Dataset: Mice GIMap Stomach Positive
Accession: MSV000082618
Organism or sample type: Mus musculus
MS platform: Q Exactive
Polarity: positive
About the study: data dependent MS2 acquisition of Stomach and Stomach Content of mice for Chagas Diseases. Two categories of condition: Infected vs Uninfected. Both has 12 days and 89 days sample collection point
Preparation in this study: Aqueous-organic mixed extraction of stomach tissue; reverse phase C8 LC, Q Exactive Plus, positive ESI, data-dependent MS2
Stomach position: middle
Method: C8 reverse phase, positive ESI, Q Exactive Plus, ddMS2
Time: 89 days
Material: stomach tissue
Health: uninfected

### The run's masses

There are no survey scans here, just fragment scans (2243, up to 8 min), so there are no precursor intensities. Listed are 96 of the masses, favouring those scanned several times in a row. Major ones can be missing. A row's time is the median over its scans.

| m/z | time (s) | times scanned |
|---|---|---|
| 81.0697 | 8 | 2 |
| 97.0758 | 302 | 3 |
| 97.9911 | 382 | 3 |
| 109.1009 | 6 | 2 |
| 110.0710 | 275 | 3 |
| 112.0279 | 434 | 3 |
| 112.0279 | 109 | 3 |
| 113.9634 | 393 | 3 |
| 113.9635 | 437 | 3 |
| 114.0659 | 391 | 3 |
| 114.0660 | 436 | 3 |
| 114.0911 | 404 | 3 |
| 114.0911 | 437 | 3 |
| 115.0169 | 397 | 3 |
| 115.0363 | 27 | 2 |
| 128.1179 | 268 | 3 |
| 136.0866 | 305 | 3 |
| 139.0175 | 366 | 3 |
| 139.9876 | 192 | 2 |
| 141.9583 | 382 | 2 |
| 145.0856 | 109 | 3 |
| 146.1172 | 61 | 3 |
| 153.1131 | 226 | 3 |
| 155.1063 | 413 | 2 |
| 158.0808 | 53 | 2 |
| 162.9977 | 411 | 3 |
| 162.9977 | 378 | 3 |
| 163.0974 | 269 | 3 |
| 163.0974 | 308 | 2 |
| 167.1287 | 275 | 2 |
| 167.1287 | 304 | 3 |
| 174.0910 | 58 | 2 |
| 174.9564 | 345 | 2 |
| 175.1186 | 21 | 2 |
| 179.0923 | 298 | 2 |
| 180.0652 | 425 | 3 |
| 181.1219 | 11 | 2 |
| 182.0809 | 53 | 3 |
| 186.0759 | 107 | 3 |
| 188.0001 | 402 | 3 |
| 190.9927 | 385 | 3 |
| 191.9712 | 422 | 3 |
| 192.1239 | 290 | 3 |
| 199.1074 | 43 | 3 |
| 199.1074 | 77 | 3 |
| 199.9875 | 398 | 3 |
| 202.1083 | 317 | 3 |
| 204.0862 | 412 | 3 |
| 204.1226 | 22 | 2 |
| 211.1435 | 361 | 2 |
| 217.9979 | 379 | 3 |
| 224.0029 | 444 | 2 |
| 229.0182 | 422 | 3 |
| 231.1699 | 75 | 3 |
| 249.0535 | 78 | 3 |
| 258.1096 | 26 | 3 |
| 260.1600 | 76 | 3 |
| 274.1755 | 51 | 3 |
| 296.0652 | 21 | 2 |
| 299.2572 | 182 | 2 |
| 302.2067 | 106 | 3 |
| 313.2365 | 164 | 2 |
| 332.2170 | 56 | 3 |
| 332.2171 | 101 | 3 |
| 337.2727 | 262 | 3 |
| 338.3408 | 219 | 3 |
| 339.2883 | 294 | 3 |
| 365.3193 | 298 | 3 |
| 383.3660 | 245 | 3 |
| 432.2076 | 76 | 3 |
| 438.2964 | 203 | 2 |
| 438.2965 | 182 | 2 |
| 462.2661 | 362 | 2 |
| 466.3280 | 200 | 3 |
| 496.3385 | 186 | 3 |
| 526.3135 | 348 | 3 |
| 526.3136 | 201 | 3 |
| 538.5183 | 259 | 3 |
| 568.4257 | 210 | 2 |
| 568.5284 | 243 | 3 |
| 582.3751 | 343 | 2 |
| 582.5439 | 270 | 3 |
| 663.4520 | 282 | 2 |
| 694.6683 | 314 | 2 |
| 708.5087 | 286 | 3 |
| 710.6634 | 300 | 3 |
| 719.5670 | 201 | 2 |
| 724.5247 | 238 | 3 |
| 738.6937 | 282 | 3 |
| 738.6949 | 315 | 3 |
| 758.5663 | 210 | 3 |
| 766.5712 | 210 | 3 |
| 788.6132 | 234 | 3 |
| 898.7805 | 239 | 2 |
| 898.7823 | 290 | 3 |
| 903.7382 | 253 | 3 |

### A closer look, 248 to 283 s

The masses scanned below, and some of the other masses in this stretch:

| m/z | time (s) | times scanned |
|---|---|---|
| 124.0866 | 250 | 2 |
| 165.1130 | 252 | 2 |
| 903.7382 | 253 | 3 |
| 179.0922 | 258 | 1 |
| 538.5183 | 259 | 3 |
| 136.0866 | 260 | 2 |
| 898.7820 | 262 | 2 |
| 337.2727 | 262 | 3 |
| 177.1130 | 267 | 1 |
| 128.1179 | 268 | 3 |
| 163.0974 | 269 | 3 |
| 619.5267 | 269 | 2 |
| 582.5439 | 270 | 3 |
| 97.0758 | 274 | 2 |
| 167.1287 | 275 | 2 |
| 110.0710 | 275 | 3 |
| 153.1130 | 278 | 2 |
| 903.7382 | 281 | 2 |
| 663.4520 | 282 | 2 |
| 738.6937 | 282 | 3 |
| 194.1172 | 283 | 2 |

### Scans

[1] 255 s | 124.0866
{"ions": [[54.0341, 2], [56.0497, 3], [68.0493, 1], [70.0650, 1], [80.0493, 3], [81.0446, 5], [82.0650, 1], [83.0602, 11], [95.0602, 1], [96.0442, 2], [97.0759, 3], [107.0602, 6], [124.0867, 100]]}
Ion formula C6H10N3+; adduct and structure open. Estimated probability 1.00.
Annotated peaks:
  m/z 124.0867 C6H10N3+ precursor
  m/z 107.0602 C6H7N2+ (loss of NH3)
  m/z 97.0759 C5H9N2+ (loss of HCN)
  m/z 95.0602 C5H7N2+ (loss of CH3N)
  m/z 83.0602 C4H7N2+ (loss of C2H3N)
  m/z 82.0650 C5H8N+ (loss of CH2N2)
  m/z 81.0446 C4H5N2+ (loss of C2H5N)
  m/z 80.0493 C5H6N+ (loss of CH4N2)
  m/z 70.0650 C4H8N+ (loss of C2H2N2)
  m/z 68.0493 C4H6N+ (loss of C2H4N2)
  m/z 56.0497 C3H6N+ (loss of C3H4N2)
  m/z 54.0341 C3H4N+ (loss of C3H6N2)

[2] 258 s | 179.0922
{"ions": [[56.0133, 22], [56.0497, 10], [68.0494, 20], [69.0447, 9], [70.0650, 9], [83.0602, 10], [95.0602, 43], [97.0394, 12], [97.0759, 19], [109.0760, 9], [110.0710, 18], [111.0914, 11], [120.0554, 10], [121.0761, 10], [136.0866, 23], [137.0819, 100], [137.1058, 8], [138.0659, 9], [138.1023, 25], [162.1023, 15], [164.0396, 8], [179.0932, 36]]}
Ion formula C8H11N4O+; adduct and structure open. Estimated probability 0.97.
Annotated peaks:
  m/z 179.0932 C8H11N4O+ precursor
  m/z 138.0659 C6H8N3O+ (loss of C2H3N)
  m/z 137.0819 C6H9N4+ (loss of C2H2O)
  m/z 136.0866 C7H10N3+ (loss of HNCO)
  m/z 121.0761 C7H9N2+ (loss of CH2N2O)
  m/z 120.0554 C6H6N3+ (loss of C2H5NO)
  m/z 111.0914 C6H11N2+ (loss of C2N2O)
  m/z 110.0710 C5H8N3+ (loss of C3H3NO)
  m/z 109.0760 C6H9N2+ (loss of C2H2N2O)
  m/z 97.0759 C5H9N2+ (loss of C3H2N2O)
  m/z 97.0394 C4H5N2O+ (loss of C4H6N2)
  m/z 95.0602 C5H7N2+ (loss of C3H4N2O)
  m/z 83.0602 C4H7N2+ (loss of C4H4N2O)
  m/z 70.0650 C4H8N+
  m/z 69.0447 C3H5N2+
  m/z 68.0494 C4H6N+
  m/z 56.0497 C3H6N+
  m/z 56.0133 C2H2NO+

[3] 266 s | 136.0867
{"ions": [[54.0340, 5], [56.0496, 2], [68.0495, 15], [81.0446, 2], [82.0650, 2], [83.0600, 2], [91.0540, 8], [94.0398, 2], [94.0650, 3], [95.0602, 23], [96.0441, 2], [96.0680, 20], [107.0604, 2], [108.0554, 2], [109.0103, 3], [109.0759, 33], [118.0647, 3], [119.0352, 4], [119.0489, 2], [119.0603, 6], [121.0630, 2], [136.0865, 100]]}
Ion formula C7H10N3+; adduct and structure open. May be an in-source fragment. Estimated probability 1.00.
Annotated peaks:
  m/z 136.0865 C7H10N3+ precursor
  m/z 119.0603 C7H7N2+ (loss of NH3)
  m/z 109.0759 C6H9N2+ (loss of HCN)
  m/z 108.0554 C5H6N3+ (loss of C2H4)
  m/z 107.0604 C6H7N2+ (loss of CH3N)
  m/z 95.0602 C5H7N2+ (loss of C2H3N)
  m/z 94.0650 C6H8N+ (loss of CH2N2)
  m/z 94.0398 C4H4N3+ (loss of C3H6)
  m/z 83.0600 C4H7N2+ (loss of C3H3N)
  m/z 82.0650 C5H8N+ (loss of C2H2N2)
  m/z 81.0446 C4H5N2+ (loss of C3H5N)
  m/z 68.0495 C4H6N+ (loss of C3H4N2)
  m/z 56.0496 C3H6N+ (loss of C4H4N2)
  m/z 54.0340 C3H4N+ (loss of C4H6N2)

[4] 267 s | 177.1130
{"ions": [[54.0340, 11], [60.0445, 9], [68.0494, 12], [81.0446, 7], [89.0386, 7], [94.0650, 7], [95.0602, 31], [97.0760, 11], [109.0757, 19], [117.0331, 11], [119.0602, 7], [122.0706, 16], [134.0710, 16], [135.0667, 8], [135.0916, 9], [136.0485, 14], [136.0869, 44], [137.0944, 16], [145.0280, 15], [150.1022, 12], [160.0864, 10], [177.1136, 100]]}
Ion formula C9H13N4+; adduct and structure open. Estimated probability 0.99.
Annotated peaks:
  m/z 177.1136 C9H13N4+ precursor
  m/z 160.0864 C9H10N3+ (loss of NH3)
  m/z 150.1022 C8H12N3+ (loss of HCN)
  m/z 137.0944 C7H11N3+•
  m/z 136.0869 C7H10N3+ (loss of C2H3N)
  m/z 135.0916 C8H11N2+ (loss of CH2N2)
  m/z 135.0667 C6H7N4+ (loss of C3H6)
  m/z 134.0710 C7H8N3+ (loss of C2H5N)
  m/z 122.0706 C6H8N3+ (loss of C3H5N)
  m/z 119.0602 C7H7N2+ (loss of C2H6N2)
  m/z 109.0757 C6H9N2+ (loss of C3H4N2)
  m/z 97.0760 C5H9N2+ (loss of C4H4N2)
  m/z 95.0602 C5H7N2+ (loss of C4H6N2)
  m/z 94.0650 C6H8N+ (loss of C3H5N3)
  m/z 89.0386 C7H5+ (loss of C2H8N4)
  m/z 81.0446 C4H5N2+ (loss of C5H8N2)
  m/z 68.0494 C4H6N+
  m/z 54.0340 C3H4N+

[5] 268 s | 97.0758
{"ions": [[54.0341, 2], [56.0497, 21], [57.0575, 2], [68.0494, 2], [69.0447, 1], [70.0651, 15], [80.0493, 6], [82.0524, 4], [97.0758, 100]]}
Ion formula C5H9N2+; adduct and structure open. Estimated probability 1.00.
Annotated peaks:
  m/z 97.0758 C5H9N2+ precursor
  m/z 80.0493 C5H6N+ (loss of NH3)
  m/z 70.0651 C4H8N+ (loss of HCN)
  m/z 69.0447 C3H5N2+ (loss of C2H4)
  m/z 68.0494 C4H6N+ (loss of CH3N)
  m/z 56.0497 C3H6N+ (loss of C2H3N)
  m/z 54.0341 C3H4N+ (loss of C2H5N)

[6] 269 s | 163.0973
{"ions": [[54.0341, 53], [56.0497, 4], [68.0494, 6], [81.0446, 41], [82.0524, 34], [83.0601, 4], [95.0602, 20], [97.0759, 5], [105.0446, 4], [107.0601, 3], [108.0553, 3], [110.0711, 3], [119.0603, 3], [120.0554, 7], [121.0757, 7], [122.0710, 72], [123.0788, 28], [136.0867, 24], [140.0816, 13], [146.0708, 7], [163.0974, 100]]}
Ion formula C8H11N4+; adduct and structure open. Estimated probability 1.00.
Annotated peaks:
  m/z 163.0974 C8H11N4+ precursor
  m/z 146.0708 C8H8N3+ (loss of NH3)
  m/z 136.0867 C7H10N3+ (loss of HCN)
  m/z 123.0788 C6H9N3+•
  m/z 122.0710 C6H8N3+ (loss of C2H3N)
  m/z 121.0757 C7H9N2+ (loss of CH2N2)
  m/z 120.0554 C6H6N3+ (loss of C2H5N)
  m/z 119.0603 C7H7N2+ (loss of CH4N2)
  m/z 110.0711 C5H8N3+ (loss of C3H3N)
  m/z 108.0553 C5H6N3+ (loss of C3H5N)
  m/z 107.0601 C6H7N2+ (loss of C2H4N2)
  m/z 105.0446 C6H5N2+ (loss of C2H6N2)
  m/z 97.0759 C5H9N2+ (loss of C3H2N2)
  m/z 95.0602 C5H7N2+ (loss of C3H4N2)
  m/z 83.0601 C4H7N2+ (loss of C4H4N2)
  m/z 81.0446 C4H5N2+ (loss of C4H6N2)
  m/z 68.0494 C4H6N+ (loss of C4H5N3)
  m/z 56.0497 C3H6N+
  m/z 54.0341 C3H4N+

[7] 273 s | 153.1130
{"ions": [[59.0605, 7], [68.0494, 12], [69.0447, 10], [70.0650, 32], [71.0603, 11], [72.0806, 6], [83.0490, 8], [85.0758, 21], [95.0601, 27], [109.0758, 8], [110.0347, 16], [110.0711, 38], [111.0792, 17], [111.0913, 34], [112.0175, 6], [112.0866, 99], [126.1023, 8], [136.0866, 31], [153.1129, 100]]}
Ion formula C7H13N4+; adduct and structure open. Estimated probability 1.00.
Annotated peaks:
  m/z 153.1129 C7H13N4+ precursor
  m/z 136.0866 C7H10N3+ (loss of NH3)
  m/z 126.1023 C6H12N3+ (loss of HCN)
  m/z 112.0866 C5H10N3+ (loss of C2H3N)
  m/z 111.0913 C6H11N2+ (loss of CH2N2)
  m/z 110.0711 C5H8N3+ (loss of C2H5N)
  m/z 109.0758 C6H9N2+ (loss of CH4N2)
  m/z 95.0601 C5H7N2+ (loss of C2H6N2)
  m/z 85.0758 C4H9N2+ (loss of C3H4N2)
  m/z 72.0806 C4H10N+ (loss of C3H3N3)
  m/z 71.0603 C3H7N2+ (loss of C4H6N2)
  m/z 70.0650 C4H8N+ (loss of C3H5N3)
  m/z 69.0447 C3H5N2+ (loss of C4H8N2)
  m/z 68.0494 C4H6N+ (loss of C3H7N3)
  m/z 59.0605 C2H7N2+ (loss of C5H6N2)

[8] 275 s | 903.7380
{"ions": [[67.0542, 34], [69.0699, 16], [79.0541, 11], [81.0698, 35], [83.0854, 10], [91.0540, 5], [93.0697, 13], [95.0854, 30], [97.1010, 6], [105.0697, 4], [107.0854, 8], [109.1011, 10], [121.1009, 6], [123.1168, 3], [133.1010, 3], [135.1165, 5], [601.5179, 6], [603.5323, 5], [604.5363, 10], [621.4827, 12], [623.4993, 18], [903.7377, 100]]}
Likely formula C57H100O6 ([M+Na]+, ion C57H100NaO6+). Estimated probability 0.92. Class: Glycerolipids.
Annotated peaks:
  m/z 903.7377 C57H100NaO6+ precursor
  m/z 623.4993 C39H68NaO4+
  m/z 621.4827 C39H66NaO4+
  m/z 601.5179 C39H69O4+
  m/z 135.1165 C10H15+
  m/z 133.1010 C10H13+
  m/z 123.1168 C9H15+
  m/z 121.1009 C9H13+
  m/z 109.1011 C8H13+
  m/z 107.0854 C8H11+
  m/z 105.0697 C8H9+
  m/z 97.1010 C7H13+
  m/z 95.0854 C7H11+
  m/z 93.0697 C7H9+
  m/z 91.0540 C7H7+
  m/z 83.0854 C6H11+
  m/z 81.0698 C6H9+
  m/z 79.0541 C6H7+
  m/z 69.0699 C5H9+
  m/z 67.0542 C5H7+

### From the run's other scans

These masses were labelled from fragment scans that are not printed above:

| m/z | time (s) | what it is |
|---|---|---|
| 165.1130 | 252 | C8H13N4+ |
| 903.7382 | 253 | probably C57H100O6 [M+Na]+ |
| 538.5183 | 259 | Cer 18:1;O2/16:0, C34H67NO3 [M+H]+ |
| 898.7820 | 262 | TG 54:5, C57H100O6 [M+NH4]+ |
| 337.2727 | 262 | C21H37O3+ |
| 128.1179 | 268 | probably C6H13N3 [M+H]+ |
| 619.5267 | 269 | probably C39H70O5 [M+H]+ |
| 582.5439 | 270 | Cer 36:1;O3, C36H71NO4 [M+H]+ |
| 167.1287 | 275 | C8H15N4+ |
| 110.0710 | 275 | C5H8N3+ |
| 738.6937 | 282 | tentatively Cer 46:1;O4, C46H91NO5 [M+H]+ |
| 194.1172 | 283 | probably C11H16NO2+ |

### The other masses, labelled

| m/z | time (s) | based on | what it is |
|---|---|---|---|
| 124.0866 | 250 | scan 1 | C6H10N3+ |
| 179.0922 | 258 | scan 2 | C8H11N4O+ |
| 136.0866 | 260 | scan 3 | C7H10N3+ |
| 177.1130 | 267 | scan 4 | C9H13N4+ |
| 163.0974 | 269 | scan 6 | C8H11N4+ |
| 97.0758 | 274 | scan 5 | C5H9N2+ |
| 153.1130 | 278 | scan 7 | C7H13N4+ |
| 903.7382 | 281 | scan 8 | probably C57H100O6 [M+Na]+ |
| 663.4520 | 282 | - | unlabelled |